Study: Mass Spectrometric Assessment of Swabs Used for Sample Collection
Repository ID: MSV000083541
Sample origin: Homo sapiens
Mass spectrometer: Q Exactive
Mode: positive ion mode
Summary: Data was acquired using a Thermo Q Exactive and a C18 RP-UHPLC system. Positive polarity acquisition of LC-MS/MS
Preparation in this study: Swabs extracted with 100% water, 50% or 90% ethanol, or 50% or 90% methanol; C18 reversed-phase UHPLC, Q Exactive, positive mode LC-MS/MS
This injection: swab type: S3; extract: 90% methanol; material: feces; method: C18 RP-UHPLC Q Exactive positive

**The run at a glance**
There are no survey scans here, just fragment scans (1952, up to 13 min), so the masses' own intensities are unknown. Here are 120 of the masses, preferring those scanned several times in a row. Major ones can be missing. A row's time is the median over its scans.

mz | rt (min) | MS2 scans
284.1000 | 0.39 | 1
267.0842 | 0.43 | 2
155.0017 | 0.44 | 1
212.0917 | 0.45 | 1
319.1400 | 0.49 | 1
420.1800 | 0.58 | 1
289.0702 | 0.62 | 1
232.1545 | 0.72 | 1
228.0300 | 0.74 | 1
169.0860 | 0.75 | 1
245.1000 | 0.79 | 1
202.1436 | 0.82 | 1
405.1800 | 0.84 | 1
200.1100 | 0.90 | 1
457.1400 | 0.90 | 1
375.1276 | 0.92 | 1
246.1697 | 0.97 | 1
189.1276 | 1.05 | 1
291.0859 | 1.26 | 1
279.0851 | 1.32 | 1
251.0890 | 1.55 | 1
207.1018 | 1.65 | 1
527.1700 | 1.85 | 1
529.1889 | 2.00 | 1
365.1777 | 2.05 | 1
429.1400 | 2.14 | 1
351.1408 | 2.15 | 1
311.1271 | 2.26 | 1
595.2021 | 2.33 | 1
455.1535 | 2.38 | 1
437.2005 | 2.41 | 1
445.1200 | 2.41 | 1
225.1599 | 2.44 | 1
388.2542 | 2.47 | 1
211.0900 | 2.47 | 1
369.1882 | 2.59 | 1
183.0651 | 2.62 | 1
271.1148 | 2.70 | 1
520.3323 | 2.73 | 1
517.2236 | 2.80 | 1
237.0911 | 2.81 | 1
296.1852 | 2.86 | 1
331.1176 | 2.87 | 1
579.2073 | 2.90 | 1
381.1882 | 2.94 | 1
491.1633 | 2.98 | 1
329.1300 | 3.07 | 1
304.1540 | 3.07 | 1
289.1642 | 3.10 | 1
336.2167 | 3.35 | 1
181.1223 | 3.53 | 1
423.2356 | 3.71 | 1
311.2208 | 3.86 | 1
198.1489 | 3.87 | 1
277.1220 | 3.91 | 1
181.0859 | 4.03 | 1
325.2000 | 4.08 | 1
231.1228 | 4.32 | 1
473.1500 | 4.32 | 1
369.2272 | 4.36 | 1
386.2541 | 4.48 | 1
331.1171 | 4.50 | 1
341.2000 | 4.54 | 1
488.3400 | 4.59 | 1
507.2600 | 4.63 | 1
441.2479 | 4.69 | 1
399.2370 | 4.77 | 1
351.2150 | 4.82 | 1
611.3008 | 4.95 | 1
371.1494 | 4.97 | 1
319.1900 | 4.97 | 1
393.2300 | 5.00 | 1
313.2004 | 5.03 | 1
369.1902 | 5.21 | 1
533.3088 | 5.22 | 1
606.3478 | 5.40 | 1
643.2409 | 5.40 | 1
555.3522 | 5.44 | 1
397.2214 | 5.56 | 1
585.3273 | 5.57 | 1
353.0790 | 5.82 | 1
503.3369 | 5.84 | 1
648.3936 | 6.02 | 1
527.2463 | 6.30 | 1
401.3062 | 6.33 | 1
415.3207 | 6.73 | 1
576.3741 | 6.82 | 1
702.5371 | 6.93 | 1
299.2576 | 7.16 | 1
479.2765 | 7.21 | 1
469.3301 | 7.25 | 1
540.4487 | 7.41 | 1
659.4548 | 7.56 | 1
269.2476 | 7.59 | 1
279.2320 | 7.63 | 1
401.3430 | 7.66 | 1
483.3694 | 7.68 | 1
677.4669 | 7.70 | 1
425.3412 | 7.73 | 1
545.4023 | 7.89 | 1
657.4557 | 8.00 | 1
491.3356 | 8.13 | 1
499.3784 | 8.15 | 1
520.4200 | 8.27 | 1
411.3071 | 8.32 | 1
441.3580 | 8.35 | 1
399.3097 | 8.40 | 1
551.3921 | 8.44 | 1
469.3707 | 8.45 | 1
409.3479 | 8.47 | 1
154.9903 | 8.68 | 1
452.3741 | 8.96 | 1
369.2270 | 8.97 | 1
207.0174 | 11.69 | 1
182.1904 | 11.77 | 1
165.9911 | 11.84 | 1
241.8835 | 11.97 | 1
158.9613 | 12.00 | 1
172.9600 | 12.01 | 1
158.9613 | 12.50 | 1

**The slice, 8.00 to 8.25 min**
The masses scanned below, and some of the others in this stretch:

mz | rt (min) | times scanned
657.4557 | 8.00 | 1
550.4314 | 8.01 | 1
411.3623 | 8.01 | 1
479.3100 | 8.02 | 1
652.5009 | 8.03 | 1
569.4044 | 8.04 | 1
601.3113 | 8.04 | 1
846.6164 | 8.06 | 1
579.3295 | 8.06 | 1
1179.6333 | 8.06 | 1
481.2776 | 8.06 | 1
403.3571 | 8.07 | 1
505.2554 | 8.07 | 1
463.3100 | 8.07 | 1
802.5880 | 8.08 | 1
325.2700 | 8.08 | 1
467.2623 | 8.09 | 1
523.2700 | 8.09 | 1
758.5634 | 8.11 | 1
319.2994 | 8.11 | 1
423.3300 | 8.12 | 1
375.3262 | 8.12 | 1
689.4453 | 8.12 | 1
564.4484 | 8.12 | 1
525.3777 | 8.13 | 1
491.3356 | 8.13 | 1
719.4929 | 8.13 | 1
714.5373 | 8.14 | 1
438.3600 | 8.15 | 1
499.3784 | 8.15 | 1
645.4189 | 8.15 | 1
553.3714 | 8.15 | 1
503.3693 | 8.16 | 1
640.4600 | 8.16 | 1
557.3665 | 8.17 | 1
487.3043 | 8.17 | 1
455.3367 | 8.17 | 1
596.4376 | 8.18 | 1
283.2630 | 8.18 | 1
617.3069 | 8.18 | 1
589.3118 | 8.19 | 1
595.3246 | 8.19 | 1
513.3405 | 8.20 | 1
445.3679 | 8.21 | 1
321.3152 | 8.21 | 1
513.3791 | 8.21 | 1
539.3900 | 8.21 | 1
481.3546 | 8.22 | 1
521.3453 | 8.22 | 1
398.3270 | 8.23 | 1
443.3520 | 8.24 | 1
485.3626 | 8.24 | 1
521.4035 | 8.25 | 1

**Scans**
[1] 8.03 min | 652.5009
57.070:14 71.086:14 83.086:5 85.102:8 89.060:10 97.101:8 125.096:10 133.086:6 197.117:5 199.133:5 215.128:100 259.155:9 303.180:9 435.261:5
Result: Best ion formula, uncertain: C34H70NO10+.
Peak formulas, by exact mass: m/z 57.070 C4H9+; m/z 71.086 C5H11+; m/z 83.086 C6H11+; m/z 85.102 C6H13+; m/z 97.101 C7H13+; m/z 197.117 C11H17O3+; m/z 199.133 C11H19O3+; m/z 215.128 C11H19O4+; m/z 259.155 C13H23O5+; m/z 303.180 C15H27O6+

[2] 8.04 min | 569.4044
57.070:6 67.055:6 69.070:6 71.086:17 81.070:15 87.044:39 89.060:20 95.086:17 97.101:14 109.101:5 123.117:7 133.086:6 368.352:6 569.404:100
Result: Fragments with one fitting formula: 123.117 C9H15+, 109.101 C8H13+, 97.101 C7H13+, 95.086 C7H11+, 89.060 C4H9O2+, 87.044 C4H7O2+, 81.070 C6H9+, 71.086 C5H11+, 69.070 C5H9+, 67.055 C5H7+, 57.070 C4H9+. Commonly read as 89.060 (polyethylene glycol unit), though other structures fit.

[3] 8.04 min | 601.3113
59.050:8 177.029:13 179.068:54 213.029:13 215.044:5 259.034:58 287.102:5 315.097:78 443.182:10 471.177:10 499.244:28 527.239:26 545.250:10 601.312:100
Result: Ion C28H51NaO10P+, likely [M+Na]+ of C28H51O10P; structure open.
Peak formulas, by exact mass: m/z 59.050 C3H7O+; m/z 177.029 C4H11NaO4P+; m/z 179.068 C8H12NaO3+; m/z 213.029 C7H11NaO4P+; m/z 215.044 C7H13NaO4P+; m/z 259.034 C8H13NaO6P+; m/z 287.102 C11H21NaO5P+; m/z 315.097 C12H21NaO6P+; m/z 443.182 C19H33NaO8P+; m/z 471.177 C20H33NaO9P+; m/z 527.239 C24H41NaO9P+; m/z 545.250 C24H43NaO10P+; m/z 601.312 C28H51NaO10P+ (precursor)

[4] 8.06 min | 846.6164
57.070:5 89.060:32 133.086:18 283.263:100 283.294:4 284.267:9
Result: Likely CCCCCCCCCCCCCCCC(=O)OCCOCCOCCOCCOCCOCCOCCOCCOCCOCCOCCOCCOCCO or a close isomer (C42H84O15, [M+NH4]+). Class: Fatty Acyls.
Peak formulas, by exact mass: m/z 57.070 C4H9+; m/z 89.060 C4H9O2+; m/z 283.263 C18H35O2+

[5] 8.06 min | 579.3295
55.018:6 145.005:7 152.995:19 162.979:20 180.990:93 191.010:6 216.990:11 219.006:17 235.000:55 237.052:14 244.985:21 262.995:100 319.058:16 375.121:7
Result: Comes out with scan 3, and together they fit one molecule, C28H51O10P, as [M+Na]+ there and [M+H]+ here. That would make the ion C28H52O10P+.
Peak formulas, by exact mass: m/z 55.018 C3H3O+; m/z 145.005 C5H6O3P+; m/z 152.995 C3H6O5P+; m/z 162.979 C4H4O5P+; m/z 180.990 C4H6O6P+; m/z 191.010 C6H8O5P+; m/z 216.990 C7H6O6P+; m/z 219.006 C7H8O6P+; m/z 235.000 C7H8O7P+; m/z 237.052 C8H14O6P+; m/z 244.985 C8H6O7P+; m/z 262.995 C8H8O8P+

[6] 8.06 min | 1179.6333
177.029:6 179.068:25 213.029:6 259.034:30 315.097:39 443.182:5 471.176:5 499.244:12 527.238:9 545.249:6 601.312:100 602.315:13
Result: Elutes with scan 3, and together they fit one molecule, C28H51O10P, as [M+Na]+ there and [2M+Na]+ here. The ion is then C56H102NaO20P2+.

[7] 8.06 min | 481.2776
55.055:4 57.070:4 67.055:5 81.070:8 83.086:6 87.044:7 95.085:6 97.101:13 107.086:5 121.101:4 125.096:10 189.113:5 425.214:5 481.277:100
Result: Fragments with one fitting formula: 107.086 C8H11+, 97.101 C7H13+, 95.085 C7H11+, 87.044 C4H7O2+, 83.086 C6H11+, 81.070 C6H9+, 67.055 C5H7+, 57.070 C4H9+, 55.055 C4H7+. Candidate ion formulas, none certain: C24H42NaO8+, score 0.20; C26H41O8+, score 0.13.

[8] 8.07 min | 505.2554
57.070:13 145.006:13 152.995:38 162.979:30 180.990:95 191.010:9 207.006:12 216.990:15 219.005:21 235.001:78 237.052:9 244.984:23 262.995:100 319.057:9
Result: Candidate ion formulas, none certain: C24H42O9P+, score 0.75. The first would be C24H41O9P as [M+H]+. Under C24H42O9P+: assigned product ions: 319.057 C12H16O8P+, 262.995 C8H8O8P+, 244.984 C8H6O7P+, 237.052 C8H14O6P+, 235.001 C7H8O7P+, 219.005 C7H8O6P+, 216.990 C7H6O6P+, 207.006 C6H8O6P+, 191.010 C6H8O5P+, 180.990 C4H6O6P+, 162.979 C4H4O5P+, 152.995 C3H6O5P+, 145.006 C5H6O3P+, 57.070 C4H9+.

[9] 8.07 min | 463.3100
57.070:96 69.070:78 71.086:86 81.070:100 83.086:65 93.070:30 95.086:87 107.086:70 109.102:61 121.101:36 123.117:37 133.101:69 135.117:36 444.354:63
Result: Fragments with one fitting formula: 135.117 C10H15+, 123.117 C9H15+, 109.102 C8H13+, 107.086 C8H11+, 95.086 C7H11+, 93.070 C7H9+, 83.086 C6H11+, 81.070 C6H9+, 71.086 C5H11+, 69.070 C5H9+, 57.070 C4H9+.

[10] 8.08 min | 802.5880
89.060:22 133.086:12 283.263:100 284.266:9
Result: Likely CCCCCCCCCCCCCCCC(=O)OCCOCCOCCOCCOCCOCCOCCOCCOCCOCCOCCOCCO or a close isomer (C40H80O14, [M+NH4]+).
Peak formulas, by exact mass: m/z 89.060 C4H9O2+; m/z 283.263 C18H35O2+

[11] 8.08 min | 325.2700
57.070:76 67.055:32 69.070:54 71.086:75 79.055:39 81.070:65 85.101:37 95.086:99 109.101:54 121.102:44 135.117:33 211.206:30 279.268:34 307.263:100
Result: Fragments with one fitting formula: 109.101 C8H13+, 95.086 C7H11+, 85.101 C6H13+, 81.070 C6H9+, 79.055 C6H7+, 71.086 C5H11+, 69.070 C5H9+, 67.055 C5H7+, 57.070 C4H9+.

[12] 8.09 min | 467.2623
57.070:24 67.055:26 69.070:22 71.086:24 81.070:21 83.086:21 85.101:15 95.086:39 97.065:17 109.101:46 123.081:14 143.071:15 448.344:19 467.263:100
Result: Fragments with one fitting formula: 143.071 C7H11O3+, 123.081 C8H11O+, 109.101 C8H13+, 97.065 C6H9O+, 95.086 C7H11+, 85.101 C6H13+, 83.086 C6H11+, 81.070 C6H9+, 71.086 C5H11+, 69.070 C5H9+, 67.055 C5H7+, 57.070 C4H9+. Candidate ion formulas, none certain: C25H39O8+, score 0.18.

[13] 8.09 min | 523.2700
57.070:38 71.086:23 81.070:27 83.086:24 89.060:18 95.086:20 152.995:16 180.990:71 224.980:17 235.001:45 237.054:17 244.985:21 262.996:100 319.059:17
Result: Fragments with one fitting formula: 95.086 C7H11+, 89.060 C4H9O2+, 83.086 C6H11+, 81.070 C6H9+, 71.086 C5H11+, 57.070 C4H9+. Commonly read as 89.060 (polyethylene glycol unit), though other structures fit.

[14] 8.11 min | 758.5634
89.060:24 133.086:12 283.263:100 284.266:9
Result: Tentatively CCCCCCCCCCCCCCCC(=O)OCCOCCOCCOCCOCCOCCOCCOCCOCCOCCOCCO or a related isomer (C38H76O13, [M+NH4]+).
Peak formulas, by exact mass: m/z 89.060 C4H9O2+; m/z 283.263 C18H35O2+

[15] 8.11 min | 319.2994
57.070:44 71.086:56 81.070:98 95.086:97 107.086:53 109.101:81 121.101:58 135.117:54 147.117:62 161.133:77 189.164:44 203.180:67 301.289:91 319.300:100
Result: Ion C22H39O+, likely [M+H-H2O]+ of C22H40O2; structure open.
Peak formulas, by exact mass: m/z 57.070 C4H9+; m/z 71.086 C5H11+; m/z 81.070 C6H9+; m/z 95.086 C7H11+; m/z 107.086 C8H11+; m/z 109.101 C8H13+; m/z 135.117 C10H15+; m/z 147.117 C11H15+; m/z 161.133 C12H17+; m/z 189.164 C14H21+; m/z 203.180 C15H23+; m/z 301.289 C22H37+; m/z 319.300 C22H39O+ (precursor)

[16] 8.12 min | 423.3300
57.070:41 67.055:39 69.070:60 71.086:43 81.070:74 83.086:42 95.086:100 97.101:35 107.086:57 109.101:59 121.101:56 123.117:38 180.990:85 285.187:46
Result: Fragments with one fitting formula: 123.117 C9H15+, 109.101 C8H13+, 107.086 C8H11+, 97.101 C7H13+, 95.086 C7H11+, 83.086 C6H11+, 81.070 C6H9+, 71.086 C5H11+, 69.070 C5H9+, 67.055 C5H7+, 57.070 C4H9+.

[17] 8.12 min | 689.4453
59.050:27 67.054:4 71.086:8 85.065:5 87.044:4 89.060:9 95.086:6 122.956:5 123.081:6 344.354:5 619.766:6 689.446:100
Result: Fragments with one fitting formula: 123.081 C8H11O+, 95.086 C7H11+, 89.060 C4H9O2+, 87.044 C4H7O2+, 85.065 C5H9O+, 71.086 C5H11+, 67.054 C5H7+, 59.050 C3H7O+. Commonly read as 89.060 (polyethylene glycol unit), though other structures fit.

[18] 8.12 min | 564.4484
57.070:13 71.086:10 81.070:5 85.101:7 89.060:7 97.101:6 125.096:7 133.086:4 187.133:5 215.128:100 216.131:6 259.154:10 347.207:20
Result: Ion C30H62NO8+, likely [M+NH4]+ of C30H58O8; structure open.
Peak formulas, by exact mass: m/z 57.070 C4H9+; m/z 71.086 C5H11+; m/z 81.070 C6H9+; m/z 85.101 C6H13+; m/z 97.101 C7H13+; m/z 187.133 C10H19O3+; m/z 215.128 C11H19O4+; m/z 259.154 C13H23O5+

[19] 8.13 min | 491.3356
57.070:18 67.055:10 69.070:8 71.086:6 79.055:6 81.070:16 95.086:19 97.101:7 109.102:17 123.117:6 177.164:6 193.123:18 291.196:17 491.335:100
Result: Candidate ion formulas, none certain: C29H47O6+, score 0.83. Under C29H47O6+: fragments: 291.196 C18H27O3+, 193.123 C12H17O2+, 177.164 C13H21+, 123.117 C9H15+, 109.102 C8H13+, 97.101 C7H13+, 95.086 C7H11+, 81.070 C6H9+, 79.055 C6H7+, 71.086 C5H11+, 69.070 C5H9+, 67.055 C5H7+, 57.070 C4H9+.

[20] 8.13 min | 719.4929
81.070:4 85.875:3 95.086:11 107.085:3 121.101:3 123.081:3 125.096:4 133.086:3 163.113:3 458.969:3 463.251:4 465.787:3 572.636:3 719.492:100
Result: Tentatively CCCCCCCCCCCCCCCC(=O)OCCOCCOCCOCCOCCOCCOCCOCCOCCOCCO or a related isomer (C36H72O12, [M+Na]+). This ion alone may not settle the call.
Peak formulas, by exact mass: m/z 81.070 C6H9+; m/z 95.086 C7H11+; m/z 107.085 C8H11+; m/z 123.081 C8H11O+; m/z 463.251 C20H40NaO10+; m/z 719.492 C36H72NaO12+ (precursor)

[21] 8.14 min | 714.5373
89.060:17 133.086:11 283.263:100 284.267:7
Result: Elutes with scan 20, and together they fit one molecule, C36H72O12, as [M+Na]+ there and [M+NH4]+ here. Likely CCCCCCCCCCCCCCCC(=O)OCCOCCOCCOCCOCCOCCOCCOCCOCCOCCO or a close isomer (C36H72O12, [M+NH4]+).
Peak formulas, by exact mass: m/z 89.060 C4H9O2+; m/z 283.263 C18H35O2+

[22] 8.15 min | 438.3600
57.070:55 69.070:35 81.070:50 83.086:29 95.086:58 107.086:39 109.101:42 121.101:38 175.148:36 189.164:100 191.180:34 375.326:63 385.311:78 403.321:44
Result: Fragments with one fitting formula: 109.101 C8H13+, 107.086 C8H11+, 95.086 C7H11+, 83.086 C6H11+, 81.070 C6H9+, 69.070 C5H9+, 57.070 C4H9+.

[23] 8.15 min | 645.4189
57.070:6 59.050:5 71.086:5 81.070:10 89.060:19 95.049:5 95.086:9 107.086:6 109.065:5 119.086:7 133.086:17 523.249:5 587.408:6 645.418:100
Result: Tentatively CCCCCCCCCCCCCCCC(=O)OCCOCCOCCOCCOCCOCCOCCOCC(=O)O or a related isomer (C32H62O11, [M+Na]+). This ion alone may not settle the call.
Peak formulas, by exact mass: m/z 57.070 C4H9+; m/z 59.050 C3H7O+; m/z 71.086 C5H11+; m/z 81.070 C6H9+; m/z 89.060 C4H9O2+; m/z 95.049 C6H7O+; m/z 95.086 C7H11+; m/z 107.086 C8H11+; m/z 109.065 C7H9O+; m/z 119.086 C9H11+; m/z 645.418 C32H62NaO11+ (precursor)

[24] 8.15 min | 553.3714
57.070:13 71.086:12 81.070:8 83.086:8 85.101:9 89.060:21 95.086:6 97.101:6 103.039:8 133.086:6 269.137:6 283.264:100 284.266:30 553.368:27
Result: Fragments with one fitting formula: 103.039 C4H7O3+, 97.101 C7H13+, 95.086 C7H11+, 89.060 C4H9O2+, 85.101 C6H13+, 83.086 C6H11+, 81.070 C6H9+, 71.086 C5H11+, 57.070 C4H9+. Commonly read as 89.060 (polyethylene glycol unit), though other structures fit.

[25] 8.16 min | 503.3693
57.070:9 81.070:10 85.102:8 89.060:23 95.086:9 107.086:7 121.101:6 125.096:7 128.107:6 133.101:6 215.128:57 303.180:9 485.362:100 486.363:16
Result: Fragments with one fitting formula: 128.107 C7H14NO+, 107.086 C8H11+, 95.086 C7H11+, 89.060 C4H9O2+, 85.102 C6H13+, 81.070 C6H9+, 57.070 C4H9+. Commonly read as 89.060 (polyethylene glycol unit), though other structures fit. Candidate ion formulas, none certain: C29H52NaO5+, score 0.13.

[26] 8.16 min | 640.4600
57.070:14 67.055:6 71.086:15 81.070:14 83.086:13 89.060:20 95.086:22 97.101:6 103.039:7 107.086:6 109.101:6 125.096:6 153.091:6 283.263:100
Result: Tentatively CCCCCCCCCCCCCCCC(=O)OCCOCCOCCOCCOCCOCCOCCOCC(=O)O or a related isomer (C32H62O11, [M+NH4]+). A better scan would help confirm this.
Peak formulas, by exact mass: m/z 57.070 C4H9+; m/z 67.055 C5H7+; m/z 71.086 C5H11+; m/z 81.070 C6H9+; m/z 83.086 C6H11+; m/z 89.060 C4H9O2+; m/z 95.086 C7H11+; m/z 97.101 C7H13+; m/z 103.039 C4H7O3+; m/z 107.086 C8H11+; m/z 109.101 C8H13+; m/z 153.091 C9H13O2+; m/z 283.263 C18H35O2+

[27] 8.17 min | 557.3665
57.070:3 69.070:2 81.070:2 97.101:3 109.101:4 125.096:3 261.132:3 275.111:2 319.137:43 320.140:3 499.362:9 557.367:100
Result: Tentatively CCCCCCCCCCCCCCCC(=O)OCCOCCOCCOCCOCCOCC(=O)O or a related isomer (C28H54O9, [M+Na]+). A better scan would help confirm this.
Peak formulas, by exact mass: m/z 57.070 C4H9+; m/z 69.070 C5H9+; m/z 81.070 C6H9+; m/z 97.101 C7H13+; m/z 109.101 C8H13+; m/z 261.132 C10H22NaO6+; m/z 275.111 C10H20NaO7+; m/z 319.137 C12H24NaO8+; m/z 557.367 C28H54NaO9+ (precursor)

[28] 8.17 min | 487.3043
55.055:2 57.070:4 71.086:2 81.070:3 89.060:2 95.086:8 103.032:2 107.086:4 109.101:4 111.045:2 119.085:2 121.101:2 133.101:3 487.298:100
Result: Candidate ion formulas, none certain: C29H43O6+, score 0.79. Under C29H43O6+: assigned ions: 119.085 C9H11+, 111.045 C6H7O2+, 109.101 C8H13+, 107.086 C8H11+, 95.086 C7H11+, 81.070 C6H9+, 71.086 C5H11+, 57.070 C4H9+, 55.055 C4H7+.

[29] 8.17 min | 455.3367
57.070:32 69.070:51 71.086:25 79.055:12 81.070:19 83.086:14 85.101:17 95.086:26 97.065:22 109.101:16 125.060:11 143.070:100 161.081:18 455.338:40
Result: Candidate ion formulas, none certain: C26H47O6+, score 0.89. The first would be C26H46O6 as [M+H]+. Under C26H47O6+: fragments: 161.081 C7H13O4+, 143.070 C7H11O3+, 125.060 C7H9O2+, 109.101 C8H13+, 97.065 C6H9O+, 95.086 C7H11+, 85.101 C6H13+, 83.086 C6H11+, 81.070 C6H9+, 79.055 C6H7+, 71.086 C5H11+, 69.070 C5H9+, 57.070 C4H9+.

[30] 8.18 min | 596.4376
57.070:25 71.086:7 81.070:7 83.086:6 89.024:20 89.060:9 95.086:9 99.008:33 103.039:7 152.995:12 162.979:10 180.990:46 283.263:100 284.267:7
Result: Fragments with one fitting formula: 103.039 C4H7O3+, 99.008 C4H3O3+, 95.086 C7H11+, 89.060 C4H9O2+, 89.024 C3H5O3+, 83.086 C6H11+, 81.070 C6H9+, 71.086 C5H11+, 57.070 C4H9+.

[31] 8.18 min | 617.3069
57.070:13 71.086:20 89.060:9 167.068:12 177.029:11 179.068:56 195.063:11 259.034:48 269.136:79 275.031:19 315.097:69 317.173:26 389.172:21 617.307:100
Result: Fragments with one fitting formula: 89.060 C4H9O2+, 71.086 C5H11+, 57.070 C4H9+.

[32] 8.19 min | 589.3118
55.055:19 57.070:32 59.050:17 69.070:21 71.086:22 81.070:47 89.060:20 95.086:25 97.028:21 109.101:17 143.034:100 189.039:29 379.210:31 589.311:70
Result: Fragments with one fitting formula: 109.101 C8H13+, 97.028 C5H5O2+, 95.086 C7H11+, 89.060 C4H9O2+, 81.070 C6H9+, 71.086 C5H11+, 69.070 C5H9+, 59.050 C3H7O+, 57.070 C4H9+, 55.055 C4H7+. Commonly read as 89.060 (polyethylene glycol unit), though other structures fit. Candidate ion formulas, none certain: C31H45N2O9+, score 0.25.

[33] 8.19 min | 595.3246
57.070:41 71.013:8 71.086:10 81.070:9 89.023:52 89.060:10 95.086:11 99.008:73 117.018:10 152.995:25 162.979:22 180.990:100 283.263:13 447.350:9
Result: Best ion formula, uncertain: C28H52O11P+.
Peak formulas, by exact mass: m/z 57.070 C4H9+; m/z 71.013 C3H3O2+; m/z 71.086 C5H11+; m/z 81.070 C6H9+; m/z 89.023 C3H5O3+; m/z 89.060 C4H9O2+; m/z 95.086 C7H11+; m/z 99.008 C4H3O3+; m/z 117.018 C4H5O4+; m/z 152.995 C3H6O5P+; m/z 162.979 C4H4O5P+; m/z 180.990 C4H6O6P+; m/z 283.263 C18H35O2+

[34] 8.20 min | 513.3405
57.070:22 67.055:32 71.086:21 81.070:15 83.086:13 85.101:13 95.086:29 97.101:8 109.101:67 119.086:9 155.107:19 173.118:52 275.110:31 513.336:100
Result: Fragments with one fitting formula: 173.118 C9H17O3+, 155.107 C9H15O2+, 119.086 C9H11+, 109.101 C8H13+, 97.101 C7H13+, 95.086 C7H11+, 85.101 C6H13+, 83.086 C6H11+, 81.070 C6H9+, 71.086 C5H11+, 67.055 C5H7+, 57.070 C4H9+. Candidate ion formulas, none certain: C28H49O8+, score 0.19.

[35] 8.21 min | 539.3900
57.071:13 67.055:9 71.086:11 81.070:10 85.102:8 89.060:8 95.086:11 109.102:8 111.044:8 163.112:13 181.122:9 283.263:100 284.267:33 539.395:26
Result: Fragments with one fitting formula: 163.112 C11H15O+, 111.044 C6H7O2+, 109.102 C8H13+, 95.086 C7H11+, 89.060 C4H9O2+, 85.102 C6H13+, 81.070 C6H9+, 71.086 C5H11+, 67.055 C5H7+, 57.071 C4H9+.

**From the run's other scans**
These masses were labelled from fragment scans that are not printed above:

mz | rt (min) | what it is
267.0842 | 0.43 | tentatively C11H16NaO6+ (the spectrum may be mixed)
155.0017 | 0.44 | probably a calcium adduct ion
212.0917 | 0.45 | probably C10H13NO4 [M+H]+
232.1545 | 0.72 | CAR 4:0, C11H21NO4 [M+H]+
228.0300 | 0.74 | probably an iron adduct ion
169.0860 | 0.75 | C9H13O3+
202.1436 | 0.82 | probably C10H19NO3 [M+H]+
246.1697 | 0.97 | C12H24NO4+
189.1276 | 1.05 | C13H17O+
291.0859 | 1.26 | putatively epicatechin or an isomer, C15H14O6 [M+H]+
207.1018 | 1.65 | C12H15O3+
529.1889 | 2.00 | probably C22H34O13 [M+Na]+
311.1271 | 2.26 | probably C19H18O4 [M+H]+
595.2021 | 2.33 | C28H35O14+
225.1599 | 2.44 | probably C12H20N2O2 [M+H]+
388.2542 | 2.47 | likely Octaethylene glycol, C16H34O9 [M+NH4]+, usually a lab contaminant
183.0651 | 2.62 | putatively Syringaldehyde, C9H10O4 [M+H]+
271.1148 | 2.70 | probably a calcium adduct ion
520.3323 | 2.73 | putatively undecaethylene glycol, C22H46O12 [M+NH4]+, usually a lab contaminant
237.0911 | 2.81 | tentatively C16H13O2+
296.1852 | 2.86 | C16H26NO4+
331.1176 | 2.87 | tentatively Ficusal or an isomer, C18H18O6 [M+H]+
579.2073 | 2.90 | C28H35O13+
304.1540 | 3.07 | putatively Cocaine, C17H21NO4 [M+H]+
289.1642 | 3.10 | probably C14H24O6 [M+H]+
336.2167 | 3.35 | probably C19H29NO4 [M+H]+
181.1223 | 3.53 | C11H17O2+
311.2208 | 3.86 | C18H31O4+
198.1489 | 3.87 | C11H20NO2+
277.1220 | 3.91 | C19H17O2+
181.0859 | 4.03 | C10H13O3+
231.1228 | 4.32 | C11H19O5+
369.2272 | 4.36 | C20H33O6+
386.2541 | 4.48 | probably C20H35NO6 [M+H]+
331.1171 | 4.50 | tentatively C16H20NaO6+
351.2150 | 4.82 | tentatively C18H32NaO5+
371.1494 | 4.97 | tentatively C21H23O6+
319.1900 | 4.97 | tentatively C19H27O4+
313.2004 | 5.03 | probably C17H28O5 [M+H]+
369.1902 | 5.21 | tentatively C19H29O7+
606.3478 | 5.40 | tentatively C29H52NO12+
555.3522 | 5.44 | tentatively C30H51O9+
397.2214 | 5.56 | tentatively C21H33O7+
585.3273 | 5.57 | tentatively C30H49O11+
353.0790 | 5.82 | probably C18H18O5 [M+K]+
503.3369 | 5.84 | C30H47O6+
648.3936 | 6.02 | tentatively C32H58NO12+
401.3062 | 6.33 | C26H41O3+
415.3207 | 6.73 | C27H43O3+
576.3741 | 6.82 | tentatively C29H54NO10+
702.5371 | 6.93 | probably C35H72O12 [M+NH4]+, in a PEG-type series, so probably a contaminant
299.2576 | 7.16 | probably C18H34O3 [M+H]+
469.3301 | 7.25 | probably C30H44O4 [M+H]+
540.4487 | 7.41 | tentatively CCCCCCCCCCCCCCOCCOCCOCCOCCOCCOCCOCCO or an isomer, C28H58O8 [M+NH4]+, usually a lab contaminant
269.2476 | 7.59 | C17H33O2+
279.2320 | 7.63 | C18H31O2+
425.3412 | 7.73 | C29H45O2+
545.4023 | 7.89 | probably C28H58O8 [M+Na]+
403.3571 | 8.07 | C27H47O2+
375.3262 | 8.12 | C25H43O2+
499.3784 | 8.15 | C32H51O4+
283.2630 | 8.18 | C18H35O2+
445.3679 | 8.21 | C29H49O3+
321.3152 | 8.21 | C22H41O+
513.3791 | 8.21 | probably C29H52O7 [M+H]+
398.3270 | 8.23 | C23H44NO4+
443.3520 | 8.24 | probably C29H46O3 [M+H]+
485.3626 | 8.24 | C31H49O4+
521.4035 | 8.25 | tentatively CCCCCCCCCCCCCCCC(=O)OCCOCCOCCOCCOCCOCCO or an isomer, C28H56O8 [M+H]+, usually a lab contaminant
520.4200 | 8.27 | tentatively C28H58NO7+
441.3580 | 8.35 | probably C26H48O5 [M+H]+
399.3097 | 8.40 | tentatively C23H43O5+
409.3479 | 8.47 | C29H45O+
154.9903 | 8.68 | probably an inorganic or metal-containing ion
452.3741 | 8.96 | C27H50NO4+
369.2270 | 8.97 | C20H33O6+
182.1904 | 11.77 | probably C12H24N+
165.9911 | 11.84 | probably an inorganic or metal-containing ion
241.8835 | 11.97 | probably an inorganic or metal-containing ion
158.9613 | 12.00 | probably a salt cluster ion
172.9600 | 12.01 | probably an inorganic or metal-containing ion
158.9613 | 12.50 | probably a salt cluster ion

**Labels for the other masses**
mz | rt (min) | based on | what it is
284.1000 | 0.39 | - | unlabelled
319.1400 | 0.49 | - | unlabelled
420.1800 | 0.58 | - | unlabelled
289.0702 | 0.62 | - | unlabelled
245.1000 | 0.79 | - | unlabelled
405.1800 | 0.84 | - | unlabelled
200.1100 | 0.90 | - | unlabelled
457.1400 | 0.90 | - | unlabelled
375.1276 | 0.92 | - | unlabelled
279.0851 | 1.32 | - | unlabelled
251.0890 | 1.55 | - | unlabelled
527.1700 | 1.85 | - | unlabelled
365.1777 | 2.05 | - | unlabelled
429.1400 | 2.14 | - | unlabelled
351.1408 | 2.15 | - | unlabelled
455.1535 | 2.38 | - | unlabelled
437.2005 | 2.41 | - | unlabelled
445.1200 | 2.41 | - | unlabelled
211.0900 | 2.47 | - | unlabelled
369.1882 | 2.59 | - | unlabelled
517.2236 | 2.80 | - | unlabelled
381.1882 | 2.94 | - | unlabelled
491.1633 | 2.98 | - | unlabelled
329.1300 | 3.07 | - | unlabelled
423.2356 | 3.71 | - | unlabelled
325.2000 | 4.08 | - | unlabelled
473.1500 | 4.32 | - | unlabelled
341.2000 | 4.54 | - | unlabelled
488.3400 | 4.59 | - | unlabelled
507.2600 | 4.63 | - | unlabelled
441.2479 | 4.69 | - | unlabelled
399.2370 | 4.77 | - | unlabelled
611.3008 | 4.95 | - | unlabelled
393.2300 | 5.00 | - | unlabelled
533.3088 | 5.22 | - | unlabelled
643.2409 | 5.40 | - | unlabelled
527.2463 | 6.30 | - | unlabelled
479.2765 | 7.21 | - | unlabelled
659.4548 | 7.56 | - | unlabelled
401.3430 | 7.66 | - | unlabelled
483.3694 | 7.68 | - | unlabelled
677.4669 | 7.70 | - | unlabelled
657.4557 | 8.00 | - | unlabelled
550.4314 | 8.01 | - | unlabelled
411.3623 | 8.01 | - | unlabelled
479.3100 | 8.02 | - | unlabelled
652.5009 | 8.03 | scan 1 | tentatively C34H70NO10+
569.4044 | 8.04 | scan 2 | unlabelled
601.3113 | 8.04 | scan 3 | probably C28H51O10P [M+Na]+
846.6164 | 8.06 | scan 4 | likely CCCCCCCCCCCCCCCC(=O)OCCOCCOCCOCCOCCOCCOCCOCCOCCOCCOCCOCCOCCO or an isomer, C42H84O15 [M+NH4]+, usually a lab contaminant
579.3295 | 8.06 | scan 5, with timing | probably [M+H]+ of the molecule that gives 601.3113 (C28H51O10P)
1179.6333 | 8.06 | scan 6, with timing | probably [2M+Na]+ of the molecule that gives 601.3113 (C28H51O10P)
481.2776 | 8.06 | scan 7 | unlabelled
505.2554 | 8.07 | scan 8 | unlabelled
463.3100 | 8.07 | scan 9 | unlabelled
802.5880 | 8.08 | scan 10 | likely CCCCCCCCCCCCCCCC(=O)OCCOCCOCCOCCOCCOCCOCCOCCOCCOCCOCCOCCO or an isomer, C40H80O14 [M+NH4]+, usually a lab contaminant
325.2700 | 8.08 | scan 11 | unlabelled
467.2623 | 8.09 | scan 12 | unlabelled
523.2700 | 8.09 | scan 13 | unlabelled
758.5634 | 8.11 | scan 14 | tentatively CCCCCCCCCCCCCCCC(=O)OCCOCCOCCOCCOCCOCCOCCOCCOCCOCCOCCO or an isomer, C38H76O13 [M+NH4]+, usually a lab contaminant
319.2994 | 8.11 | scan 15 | probably C22H40O2 [M+H-H2O]+
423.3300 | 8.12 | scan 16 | unlabelled
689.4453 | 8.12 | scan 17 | unlabelled
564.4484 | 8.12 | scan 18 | probably C30H58O8 [M+NH4]+
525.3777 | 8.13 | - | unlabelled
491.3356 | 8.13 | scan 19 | unlabelled
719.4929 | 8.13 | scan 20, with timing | probably [M+Na]+ of the molecule that gives 714.5373 (C36H72O12), usually a lab contaminant
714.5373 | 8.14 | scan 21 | likely CCCCCCCCCCCCCCCC(=O)OCCOCCOCCOCCOCCOCCOCCOCCOCCOCCO or an isomer, C36H72O12 [M+NH4]+, usually a lab contaminant
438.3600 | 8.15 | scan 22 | unlabelled
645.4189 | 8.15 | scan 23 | tentatively CCCCCCCCCCCCCCCC(=O)OCCOCCOCCOCCOCCOCCOCCOCC(=O)O or an isomer, C32H62O11 [M+Na]+, usually a lab contaminant
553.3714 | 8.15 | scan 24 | unlabelled
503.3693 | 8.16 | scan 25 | unlabelled
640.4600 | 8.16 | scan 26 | tentatively CCCCCCCCCCCCCCCC(=O)OCCOCCOCCOCCOCCOCCOCCOCC(=O)O or an isomer, C32H62O11 [M+NH4]+, usually a lab contaminant
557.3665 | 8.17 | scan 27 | tentatively CCCCCCCCCCCCCCCC(=O)OCCOCCOCCOCCOCCOCC(=O)O or an isomer, C28H54O9 [M+Na]+, usually a lab contaminant
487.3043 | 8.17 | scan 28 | unlabelled
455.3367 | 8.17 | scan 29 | unlabelled
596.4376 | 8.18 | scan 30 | unlabelled
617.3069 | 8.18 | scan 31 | unlabelled
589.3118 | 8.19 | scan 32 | unlabelled
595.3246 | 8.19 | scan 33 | tentatively C28H52O11P+
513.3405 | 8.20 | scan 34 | unlabelled
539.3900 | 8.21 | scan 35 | unlabelled
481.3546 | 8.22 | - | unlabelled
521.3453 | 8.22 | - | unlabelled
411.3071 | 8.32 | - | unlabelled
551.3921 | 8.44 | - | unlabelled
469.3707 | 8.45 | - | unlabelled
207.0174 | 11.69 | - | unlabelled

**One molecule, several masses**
- At 8.04 min, 3 masses probably come from one molecule, C28H51O10P: 601.3113 [M+Na]+, 579.3295 [M+H]+ and 1179.6333 [2M+Na]+.
- At 8.14 min, 2 masses probably come from one molecule, likely CCCCCCCCCCCCCCCC(=O)OCCOCCOCCOCCOCCOCCOCCOCCOCCOCCO or an isomer (C36H72O12), usually a lab contaminant: 714.5373 [M+NH4]+ and 719.4929 [M+Na]+.